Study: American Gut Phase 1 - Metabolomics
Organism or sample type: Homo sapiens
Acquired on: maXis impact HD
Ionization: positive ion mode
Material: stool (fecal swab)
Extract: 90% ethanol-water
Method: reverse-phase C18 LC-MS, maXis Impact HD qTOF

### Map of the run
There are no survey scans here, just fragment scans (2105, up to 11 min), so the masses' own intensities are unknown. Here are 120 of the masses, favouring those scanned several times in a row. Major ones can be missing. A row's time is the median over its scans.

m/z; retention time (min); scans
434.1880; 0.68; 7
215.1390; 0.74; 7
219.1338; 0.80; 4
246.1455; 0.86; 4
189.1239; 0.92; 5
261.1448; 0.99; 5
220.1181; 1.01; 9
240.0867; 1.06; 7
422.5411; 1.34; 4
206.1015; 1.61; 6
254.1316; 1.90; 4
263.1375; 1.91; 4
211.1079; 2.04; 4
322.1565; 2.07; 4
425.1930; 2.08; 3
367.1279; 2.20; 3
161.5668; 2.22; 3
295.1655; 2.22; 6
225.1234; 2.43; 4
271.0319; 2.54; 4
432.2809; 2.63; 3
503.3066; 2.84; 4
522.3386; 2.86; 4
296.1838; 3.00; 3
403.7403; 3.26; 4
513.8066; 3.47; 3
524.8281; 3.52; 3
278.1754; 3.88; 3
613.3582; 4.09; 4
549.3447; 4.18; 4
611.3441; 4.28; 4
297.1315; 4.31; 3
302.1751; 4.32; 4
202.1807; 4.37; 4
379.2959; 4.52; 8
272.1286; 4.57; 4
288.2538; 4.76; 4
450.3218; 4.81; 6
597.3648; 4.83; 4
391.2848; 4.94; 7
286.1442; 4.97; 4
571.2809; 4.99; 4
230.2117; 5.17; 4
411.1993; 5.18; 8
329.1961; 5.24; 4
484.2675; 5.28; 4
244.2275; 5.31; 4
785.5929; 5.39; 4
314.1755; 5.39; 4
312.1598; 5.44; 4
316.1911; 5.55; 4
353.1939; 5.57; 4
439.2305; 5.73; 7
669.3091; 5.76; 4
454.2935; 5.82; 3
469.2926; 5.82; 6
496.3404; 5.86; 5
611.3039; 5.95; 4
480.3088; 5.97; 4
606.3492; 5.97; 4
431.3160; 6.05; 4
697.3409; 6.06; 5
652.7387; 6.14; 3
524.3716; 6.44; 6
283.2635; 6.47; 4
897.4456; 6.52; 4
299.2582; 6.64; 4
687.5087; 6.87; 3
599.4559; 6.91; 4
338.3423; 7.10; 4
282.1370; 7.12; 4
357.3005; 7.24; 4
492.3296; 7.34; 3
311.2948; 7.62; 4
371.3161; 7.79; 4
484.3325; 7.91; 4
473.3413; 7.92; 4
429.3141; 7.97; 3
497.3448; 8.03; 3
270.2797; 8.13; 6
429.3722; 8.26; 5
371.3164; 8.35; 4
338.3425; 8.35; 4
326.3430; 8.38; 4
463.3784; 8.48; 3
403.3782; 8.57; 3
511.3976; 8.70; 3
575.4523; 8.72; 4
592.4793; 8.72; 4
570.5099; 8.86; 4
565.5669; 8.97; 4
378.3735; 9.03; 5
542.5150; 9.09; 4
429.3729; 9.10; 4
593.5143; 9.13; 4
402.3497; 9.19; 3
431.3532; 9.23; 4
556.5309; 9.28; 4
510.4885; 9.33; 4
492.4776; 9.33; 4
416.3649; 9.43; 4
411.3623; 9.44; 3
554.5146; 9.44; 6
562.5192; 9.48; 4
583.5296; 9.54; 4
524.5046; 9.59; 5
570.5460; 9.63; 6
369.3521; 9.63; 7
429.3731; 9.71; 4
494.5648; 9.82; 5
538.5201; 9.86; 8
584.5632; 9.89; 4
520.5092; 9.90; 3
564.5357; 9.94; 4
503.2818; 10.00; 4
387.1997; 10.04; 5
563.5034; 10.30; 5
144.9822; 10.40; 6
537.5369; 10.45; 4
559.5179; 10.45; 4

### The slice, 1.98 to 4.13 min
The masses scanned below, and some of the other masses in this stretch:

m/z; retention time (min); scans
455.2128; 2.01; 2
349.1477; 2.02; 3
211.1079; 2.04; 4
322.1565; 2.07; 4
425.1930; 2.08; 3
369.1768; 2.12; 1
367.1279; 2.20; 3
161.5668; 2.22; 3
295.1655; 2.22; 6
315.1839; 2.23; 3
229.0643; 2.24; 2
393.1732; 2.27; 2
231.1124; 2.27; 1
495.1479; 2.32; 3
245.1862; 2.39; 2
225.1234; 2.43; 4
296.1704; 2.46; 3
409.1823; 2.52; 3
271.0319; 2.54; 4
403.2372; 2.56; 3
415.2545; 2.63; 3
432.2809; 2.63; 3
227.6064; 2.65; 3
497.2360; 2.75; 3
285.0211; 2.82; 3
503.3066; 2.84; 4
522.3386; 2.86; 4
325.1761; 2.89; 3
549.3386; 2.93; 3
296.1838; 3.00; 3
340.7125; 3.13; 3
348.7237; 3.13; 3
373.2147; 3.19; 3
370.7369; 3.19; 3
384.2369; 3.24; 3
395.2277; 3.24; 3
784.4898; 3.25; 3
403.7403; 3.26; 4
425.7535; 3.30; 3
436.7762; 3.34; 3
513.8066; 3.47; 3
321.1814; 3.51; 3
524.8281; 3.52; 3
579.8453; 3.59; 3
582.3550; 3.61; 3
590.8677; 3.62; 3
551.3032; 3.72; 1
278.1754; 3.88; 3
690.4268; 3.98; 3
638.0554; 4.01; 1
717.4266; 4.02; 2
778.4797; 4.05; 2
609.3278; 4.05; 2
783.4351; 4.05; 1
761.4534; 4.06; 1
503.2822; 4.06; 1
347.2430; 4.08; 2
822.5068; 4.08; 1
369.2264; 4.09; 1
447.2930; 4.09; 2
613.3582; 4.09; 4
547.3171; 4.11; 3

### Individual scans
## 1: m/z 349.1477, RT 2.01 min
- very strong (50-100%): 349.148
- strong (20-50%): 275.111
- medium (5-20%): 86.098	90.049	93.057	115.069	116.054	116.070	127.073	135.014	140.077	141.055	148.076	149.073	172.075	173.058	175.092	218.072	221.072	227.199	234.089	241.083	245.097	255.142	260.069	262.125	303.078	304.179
Low-mass fragments fit 141.055 C7H9O3+. Formula: undetermined. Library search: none.

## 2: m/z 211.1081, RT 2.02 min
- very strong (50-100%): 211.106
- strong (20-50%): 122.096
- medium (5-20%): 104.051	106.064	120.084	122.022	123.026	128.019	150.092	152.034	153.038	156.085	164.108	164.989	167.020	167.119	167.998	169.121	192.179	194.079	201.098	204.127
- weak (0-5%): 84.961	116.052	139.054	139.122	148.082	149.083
Losses from the precursor: CO2 to 167.119, C3H9N to 152.034. Low-mass fragments fit 164.108 C10H14NO+, 122.096 C8H12N+. Formula: undetermined. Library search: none.

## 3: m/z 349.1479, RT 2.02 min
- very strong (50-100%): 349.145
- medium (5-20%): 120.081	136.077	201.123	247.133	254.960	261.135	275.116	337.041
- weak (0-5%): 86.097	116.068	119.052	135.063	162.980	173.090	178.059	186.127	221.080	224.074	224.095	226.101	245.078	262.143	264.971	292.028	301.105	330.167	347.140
Low-mass fragments fit 120.081 C8H10N+, 86.097 C5H12N+. Formula: undetermined. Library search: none.

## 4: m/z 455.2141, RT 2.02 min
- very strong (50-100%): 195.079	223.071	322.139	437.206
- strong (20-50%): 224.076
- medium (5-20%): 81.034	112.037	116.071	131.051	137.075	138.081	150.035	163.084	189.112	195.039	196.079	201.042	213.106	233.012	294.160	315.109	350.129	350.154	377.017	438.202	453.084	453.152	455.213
Low-mass fragments fit 116.071 C5H10NO2+, 81.034 C5H5O+. Formula: undetermined. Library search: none.

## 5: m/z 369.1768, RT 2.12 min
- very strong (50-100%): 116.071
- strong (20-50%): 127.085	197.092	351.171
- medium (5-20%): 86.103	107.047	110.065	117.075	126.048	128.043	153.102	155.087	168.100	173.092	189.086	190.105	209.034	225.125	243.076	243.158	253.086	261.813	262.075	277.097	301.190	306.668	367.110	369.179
Low-mass fragments fit 173.092 C7H13N2O3+, 116.071 C5H10NO2+. Formula: undetermined. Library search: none.

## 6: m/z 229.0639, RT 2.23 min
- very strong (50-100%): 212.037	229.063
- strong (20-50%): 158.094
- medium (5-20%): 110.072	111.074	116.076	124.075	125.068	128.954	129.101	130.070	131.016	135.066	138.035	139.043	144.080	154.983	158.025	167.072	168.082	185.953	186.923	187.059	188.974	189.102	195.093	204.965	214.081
Best ion formula, uncertain: C9H13N2O3S+. The call may need more than this one scan.
Peaks: 130.070 C6H12NS+; 131.016 C5H7O2S+; 167.072 C9H11O3+; 212.037 C9H10NO3S+; 229.063 C9H13N2O3S+ (precursor)

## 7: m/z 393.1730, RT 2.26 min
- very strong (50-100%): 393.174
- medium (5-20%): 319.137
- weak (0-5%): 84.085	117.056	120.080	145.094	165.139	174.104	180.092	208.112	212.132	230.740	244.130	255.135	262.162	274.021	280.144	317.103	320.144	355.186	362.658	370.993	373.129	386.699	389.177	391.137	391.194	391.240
Best ion formula, uncertain: C22H22FN4O2+.

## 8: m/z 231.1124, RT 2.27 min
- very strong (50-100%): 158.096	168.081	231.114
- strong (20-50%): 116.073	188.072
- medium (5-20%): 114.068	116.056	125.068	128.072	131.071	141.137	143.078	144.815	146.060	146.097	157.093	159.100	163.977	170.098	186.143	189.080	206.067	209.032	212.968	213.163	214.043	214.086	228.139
Ion formula C13H15N2O2+; adduct and structure open.
Candidates for C13H14N2O2 [M+H]+, with the chance of each: Tetrahydroharman-3-carboxylic acid, CC1NC(C(=O)O)Cc2c1[nH]c1ccccc21 (0.22); not listed (0.78)
Peaks: 128.072 C6H10NO2+; 146.060 C9H8NO+; 146.097 C10H12N+; 158.096 C11H12N+; 168.081 C12H10N+; 188.072 C11H10NO2+; 189.080 C11H11NO2+•; 231.114 C13H15N2O2+ (precursor)

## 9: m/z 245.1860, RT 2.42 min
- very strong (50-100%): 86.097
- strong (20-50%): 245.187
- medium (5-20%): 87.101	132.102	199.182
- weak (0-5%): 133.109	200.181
Ion formula C12H25N2O3+; adduct and structure open.
Peaks: 86.097 C5H12N+; 132.102 C6H14NO2+; 245.187 C12H25N2O3+ (precursor)

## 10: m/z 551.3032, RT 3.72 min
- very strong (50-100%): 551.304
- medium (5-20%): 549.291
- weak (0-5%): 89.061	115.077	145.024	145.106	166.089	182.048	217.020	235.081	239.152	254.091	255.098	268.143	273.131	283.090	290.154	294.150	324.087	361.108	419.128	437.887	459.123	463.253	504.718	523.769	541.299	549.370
Best ion formula, uncertain: C24H48NaO12+. Another ion of the same compound would help confirm this.

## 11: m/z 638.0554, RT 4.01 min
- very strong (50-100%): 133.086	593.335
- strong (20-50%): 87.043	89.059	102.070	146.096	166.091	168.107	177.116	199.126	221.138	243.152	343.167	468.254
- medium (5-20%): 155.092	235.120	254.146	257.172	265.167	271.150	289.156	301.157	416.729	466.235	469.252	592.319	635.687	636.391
Low-mass fragments fit 133.086 C6H13O3+, 89.059 C4H9O2+. Formula: undetermined. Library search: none.

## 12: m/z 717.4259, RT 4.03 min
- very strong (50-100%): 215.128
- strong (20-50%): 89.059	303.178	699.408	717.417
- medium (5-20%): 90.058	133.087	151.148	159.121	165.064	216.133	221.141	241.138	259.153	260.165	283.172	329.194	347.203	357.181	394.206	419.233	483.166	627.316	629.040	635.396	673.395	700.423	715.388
Likely formula C33H64O16 ([M+H]+, ion C33H65O16+). A better scan would help confirm this.
Candidates for C33H64O16 [M+H]+, with the chance of each: O=C(O)CCCCCCCC(=O)OCCOCCOCCOCCOCCOCCOCCOCCOCCOCCOCCOCCO (in silico) (0.17); not listed (0.83)
Peaks: 89.059 C4H9O2+; 133.087 C6H13O3+; 151.148 C11H19+; 215.128 C11H19O4+

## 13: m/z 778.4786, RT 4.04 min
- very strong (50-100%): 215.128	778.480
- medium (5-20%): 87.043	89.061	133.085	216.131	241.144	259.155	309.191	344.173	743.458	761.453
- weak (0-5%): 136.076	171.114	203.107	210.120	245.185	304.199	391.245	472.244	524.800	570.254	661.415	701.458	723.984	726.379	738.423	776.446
Likely formula C35H68O17 ([M+NH4]+, ion C35H72NO17+). A better scan would help confirm this.
Candidates for C35H68O17 [M+NH4]+, with the chance of each: O=C(O)CCCCCCCC(=O)OCCOCCOCCOCCOCCOCCOCCOCCOCCOCCOCCOCCOCCO (in silico) (0.17); not listed (0.83)
Peaks: 203.107 C13H15O2+; 215.128 C11H19O4+; 241.144 C13H21O4+; 259.155 C13H23O5+; 309.191 C14H29O7+; 344.173 C16H26NO7+; 661.415 C34H61O12+; 761.453 C35H69O17+; 778.480 C35H72NO17+ (precursor)

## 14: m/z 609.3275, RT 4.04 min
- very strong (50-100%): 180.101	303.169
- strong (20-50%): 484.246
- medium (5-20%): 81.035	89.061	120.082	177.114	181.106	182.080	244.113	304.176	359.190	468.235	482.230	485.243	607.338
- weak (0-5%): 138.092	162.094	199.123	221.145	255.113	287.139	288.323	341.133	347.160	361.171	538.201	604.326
Likely formula C33H44N4O7 ([M+H]+, ion C33H45N4O7+). A better scan would help confirm this.
Candidates for C33H44N4O7 [M+H]+, with the chance of each: CCC1=C(C)C(Cc2[nH]c(Cc3[nH]c(CC4NC(=O)C(C)=C4CCO)c(C)c3CCC(=O)O)c(CCC(=O)O)c2C)NC1=O (0.22); CC=C1C(=O)NC(Cc2[nH]c(Cc3[nH]c(=CC4NC(=O)C(C)C4CC)c(=CO)c3CCC(=O)O)c(CCC(=O)O)c2C)C1C (0.03); CCC1C(=O)NC(Cc2[nH]c(Cc3[nH]c(C=C4NC(=O)C(C)C4CC)c(C)c3CCC(=O)O)c(CCC(=O)O)c2C)C1=CO (0.03); not listed (0.72)
Peaks: 180.101 C8H12N4O+•; 287.139 C16H19N2O3+; 304.176 C14H26NO6+; 361.171 C14H25N4O7+; 482.230 C26H32N3O6+; 484.246 C26H34N3O6+; 485.243 C30H33N2O4+

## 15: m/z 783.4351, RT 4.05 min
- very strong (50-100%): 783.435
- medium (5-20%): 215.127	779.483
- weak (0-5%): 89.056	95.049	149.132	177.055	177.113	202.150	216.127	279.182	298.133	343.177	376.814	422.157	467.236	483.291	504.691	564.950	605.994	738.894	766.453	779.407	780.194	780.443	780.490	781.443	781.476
Appears at about the same time as scan 13, and the two masses fit one molecule, C35H68O17, as [M+NH4]+ there and [M+Na]+ here. So this ion is probably C35H68NaO17+.

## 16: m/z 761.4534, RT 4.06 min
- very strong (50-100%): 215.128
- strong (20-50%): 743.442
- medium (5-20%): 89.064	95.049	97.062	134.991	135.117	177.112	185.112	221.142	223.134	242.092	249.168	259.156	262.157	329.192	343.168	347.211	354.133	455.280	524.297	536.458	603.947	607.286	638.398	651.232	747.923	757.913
Likely formula C35H68O17 ([M+H]+, ion C35H69O17+). A better scan would help confirm this.
Candidates for C35H68O17 [M+H]+, with the chance of each: O=C(O)CCCCCCCC(=O)OCCOCCOCCOCCOCCOCCOCCOCCOCCOCCOCCOCCOCCO (in silico) (0.15); not listed (0.85)
Peaks: 95.049 C6H7O+; 135.117 C10H15+; 177.112 C8H17O4+; 215.128 C11H19O4+; 223.134 C13H19O3+; 743.442 C35H67O16+

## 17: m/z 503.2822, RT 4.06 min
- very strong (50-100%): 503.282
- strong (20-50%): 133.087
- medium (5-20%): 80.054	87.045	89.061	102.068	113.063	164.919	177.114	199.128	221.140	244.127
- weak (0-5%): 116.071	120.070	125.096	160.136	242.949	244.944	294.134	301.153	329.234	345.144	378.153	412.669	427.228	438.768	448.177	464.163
Best ion formula, uncertain: C23H44NaO10+. Another ion of the same compound would help confirm this.

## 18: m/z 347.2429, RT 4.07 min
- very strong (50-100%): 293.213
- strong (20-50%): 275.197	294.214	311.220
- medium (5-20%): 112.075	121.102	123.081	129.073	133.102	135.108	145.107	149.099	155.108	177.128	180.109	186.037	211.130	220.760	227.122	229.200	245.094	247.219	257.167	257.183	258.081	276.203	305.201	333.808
Likely formula C18H34O6 ([M+H]+, ion C18H35O6+).

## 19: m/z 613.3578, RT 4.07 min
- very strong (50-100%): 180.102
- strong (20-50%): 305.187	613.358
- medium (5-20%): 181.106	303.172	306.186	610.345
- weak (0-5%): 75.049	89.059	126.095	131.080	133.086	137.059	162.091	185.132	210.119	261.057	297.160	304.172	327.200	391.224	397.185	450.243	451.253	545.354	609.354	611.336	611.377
Best ion formula, uncertain: C33H49N4O7+.
Peaks: 180.102 C10H14NO2+; 303.172 C17H23N2O3+; 305.187 C17H25N2O3+; 306.186 C21H24NO+; 613.358 C33H49N4O7+ (precursor)

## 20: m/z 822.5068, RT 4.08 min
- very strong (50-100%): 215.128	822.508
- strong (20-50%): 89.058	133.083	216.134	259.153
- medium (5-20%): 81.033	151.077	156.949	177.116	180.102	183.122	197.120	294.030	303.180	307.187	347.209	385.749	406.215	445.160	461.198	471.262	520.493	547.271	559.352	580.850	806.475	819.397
Ion formula C37H76NO18+; adduct and structure open. A better scan would help confirm this.

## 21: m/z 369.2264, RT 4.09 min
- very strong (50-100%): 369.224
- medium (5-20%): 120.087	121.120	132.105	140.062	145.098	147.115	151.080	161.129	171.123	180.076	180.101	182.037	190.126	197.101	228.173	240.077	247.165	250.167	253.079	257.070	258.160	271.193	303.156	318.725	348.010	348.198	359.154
Elutes with scan 18, and together they fit one molecule, C18H34O6, as [M+H]+ there and [M+Na]+ here. That would make the ion C18H34NaO6+.

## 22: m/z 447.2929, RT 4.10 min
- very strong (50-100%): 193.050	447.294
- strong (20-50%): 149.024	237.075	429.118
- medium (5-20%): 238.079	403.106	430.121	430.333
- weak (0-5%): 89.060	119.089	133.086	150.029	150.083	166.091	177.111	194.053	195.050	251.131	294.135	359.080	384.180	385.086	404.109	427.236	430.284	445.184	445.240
Best ion formula, uncertain: C21H44NaO8+. Another ion of the same compound would help confirm this.

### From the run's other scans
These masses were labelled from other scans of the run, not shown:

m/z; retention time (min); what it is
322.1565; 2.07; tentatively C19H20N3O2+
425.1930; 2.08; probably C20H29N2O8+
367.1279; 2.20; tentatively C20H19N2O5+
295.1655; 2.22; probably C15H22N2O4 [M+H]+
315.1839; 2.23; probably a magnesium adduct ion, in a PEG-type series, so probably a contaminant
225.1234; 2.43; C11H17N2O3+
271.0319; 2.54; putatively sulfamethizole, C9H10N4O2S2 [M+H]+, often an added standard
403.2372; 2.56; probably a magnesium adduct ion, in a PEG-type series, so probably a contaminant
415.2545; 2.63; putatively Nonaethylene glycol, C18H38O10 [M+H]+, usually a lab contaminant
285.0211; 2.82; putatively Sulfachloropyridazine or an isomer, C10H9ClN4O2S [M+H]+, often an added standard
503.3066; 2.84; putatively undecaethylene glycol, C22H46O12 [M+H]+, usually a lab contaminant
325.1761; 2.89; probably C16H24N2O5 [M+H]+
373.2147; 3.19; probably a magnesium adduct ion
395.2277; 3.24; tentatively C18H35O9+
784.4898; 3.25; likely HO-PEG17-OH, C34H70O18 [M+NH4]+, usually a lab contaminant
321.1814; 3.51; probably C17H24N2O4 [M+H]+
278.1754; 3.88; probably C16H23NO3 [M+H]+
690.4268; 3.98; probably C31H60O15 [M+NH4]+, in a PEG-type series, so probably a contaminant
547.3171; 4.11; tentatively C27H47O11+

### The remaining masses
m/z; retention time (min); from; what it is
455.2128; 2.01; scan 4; unassigned
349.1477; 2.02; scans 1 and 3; unassigned
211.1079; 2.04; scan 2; unassigned
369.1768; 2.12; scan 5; unassigned
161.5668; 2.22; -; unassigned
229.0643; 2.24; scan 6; tentatively C9H13N2O3S+
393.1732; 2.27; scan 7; tentatively C22H22FN4O2+
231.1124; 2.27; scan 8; C13H15N2O2+
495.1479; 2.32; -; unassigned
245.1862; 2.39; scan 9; C12H25N2O3+
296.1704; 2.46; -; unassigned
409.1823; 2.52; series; likely a PEG-type polymer or detergent, in a series 44.026 Da apart in neutral mass
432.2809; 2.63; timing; probably [M+NH4]+ of the molecule that gives 415.2545 (putatively Nonaethylene glycol), usually a lab contaminant
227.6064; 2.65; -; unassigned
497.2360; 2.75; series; likely a PEG-type polymer or detergent, in a series 44.026 Da apart in neutral mass
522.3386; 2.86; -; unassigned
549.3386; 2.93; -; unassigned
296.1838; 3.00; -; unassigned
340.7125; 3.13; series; likely a PEG-type polymer or detergent, in a series 44.026 Da apart in neutral mass
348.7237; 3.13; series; likely a PEG-type polymer or detergent, in a series 44.026 Da apart in neutral mass
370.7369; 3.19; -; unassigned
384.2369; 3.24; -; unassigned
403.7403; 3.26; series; likely a PEG-type polymer or detergent, in a series 44.026 Da apart in neutral mass
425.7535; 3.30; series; likely a PEG-type polymer or detergent, in a series 44.026 Da apart in neutral mass
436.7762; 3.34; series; likely a PEG-type polymer or detergent, in a series 44.026 Da apart in neutral mass
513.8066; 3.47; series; likely a PEG-type polymer or detergent, in a series 44.026 Da apart in neutral mass
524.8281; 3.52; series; likely a PEG-type polymer or detergent, in a series 44.026 Da apart in neutral mass
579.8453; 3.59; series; likely a PEG-type polymer or detergent, in a series 44.026 Da apart in neutral mass
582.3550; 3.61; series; likely a PEG-type polymer or detergent, in a series 44.026 Da apart in neutral mass
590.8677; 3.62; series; likely a PEG-type polymer or detergent, in a series 44.026 Da apart in neutral mass
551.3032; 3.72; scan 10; tentatively C24H48NaO12+
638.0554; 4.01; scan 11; unassigned
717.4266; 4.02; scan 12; probably C33H64O16 [M+H]+, in a PEG-type series, so probably a contaminant
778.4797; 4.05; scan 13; probably C35H68O17 [M+NH4]+, in a PEG-type series, so probably a contaminant
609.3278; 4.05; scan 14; probably C33H44N4O7 [M+H]+
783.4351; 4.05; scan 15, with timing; probably [M+Na]+ of the molecule that gives 761.4534 (C35H68O17), in a PEG-type series, so probably a contaminant
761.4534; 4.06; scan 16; probably C35H68O17 [M+H]+, in a PEG-type series, so probably a contaminant
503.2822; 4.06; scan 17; tentatively C23H44NaO10+
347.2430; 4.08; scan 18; probably C18H34O6 [M+H]+
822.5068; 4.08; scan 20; probably C37H76NO18+, in a PEG-type series, so probably a contaminant
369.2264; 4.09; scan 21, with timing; probably [M+Na]+ of the molecule that gives 347.2430 (C18H34O6)
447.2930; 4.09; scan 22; tentatively C21H44NaO8+
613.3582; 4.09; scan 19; tentatively C33H49N4O7+

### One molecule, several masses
- At 2.63 min, 2 masses probably come from one molecule, putatively Nonaethylene glycol (C18H38O10), usually a lab contaminant: 415.2545 [M+H]+ and 432.2809 [M+NH4]+.
- At 4.06 min, 2 masses probably come from one molecule, C35H68O17, in a PEG-type series, so probably a contaminant: 761.4534 [M+H]+ and 783.4351 [M+Na]+.
- At 4.08 min, 2 masses probably come from one molecule, C18H34O6: 347.2430 [M+H]+ and 369.2264 [M+Na]+.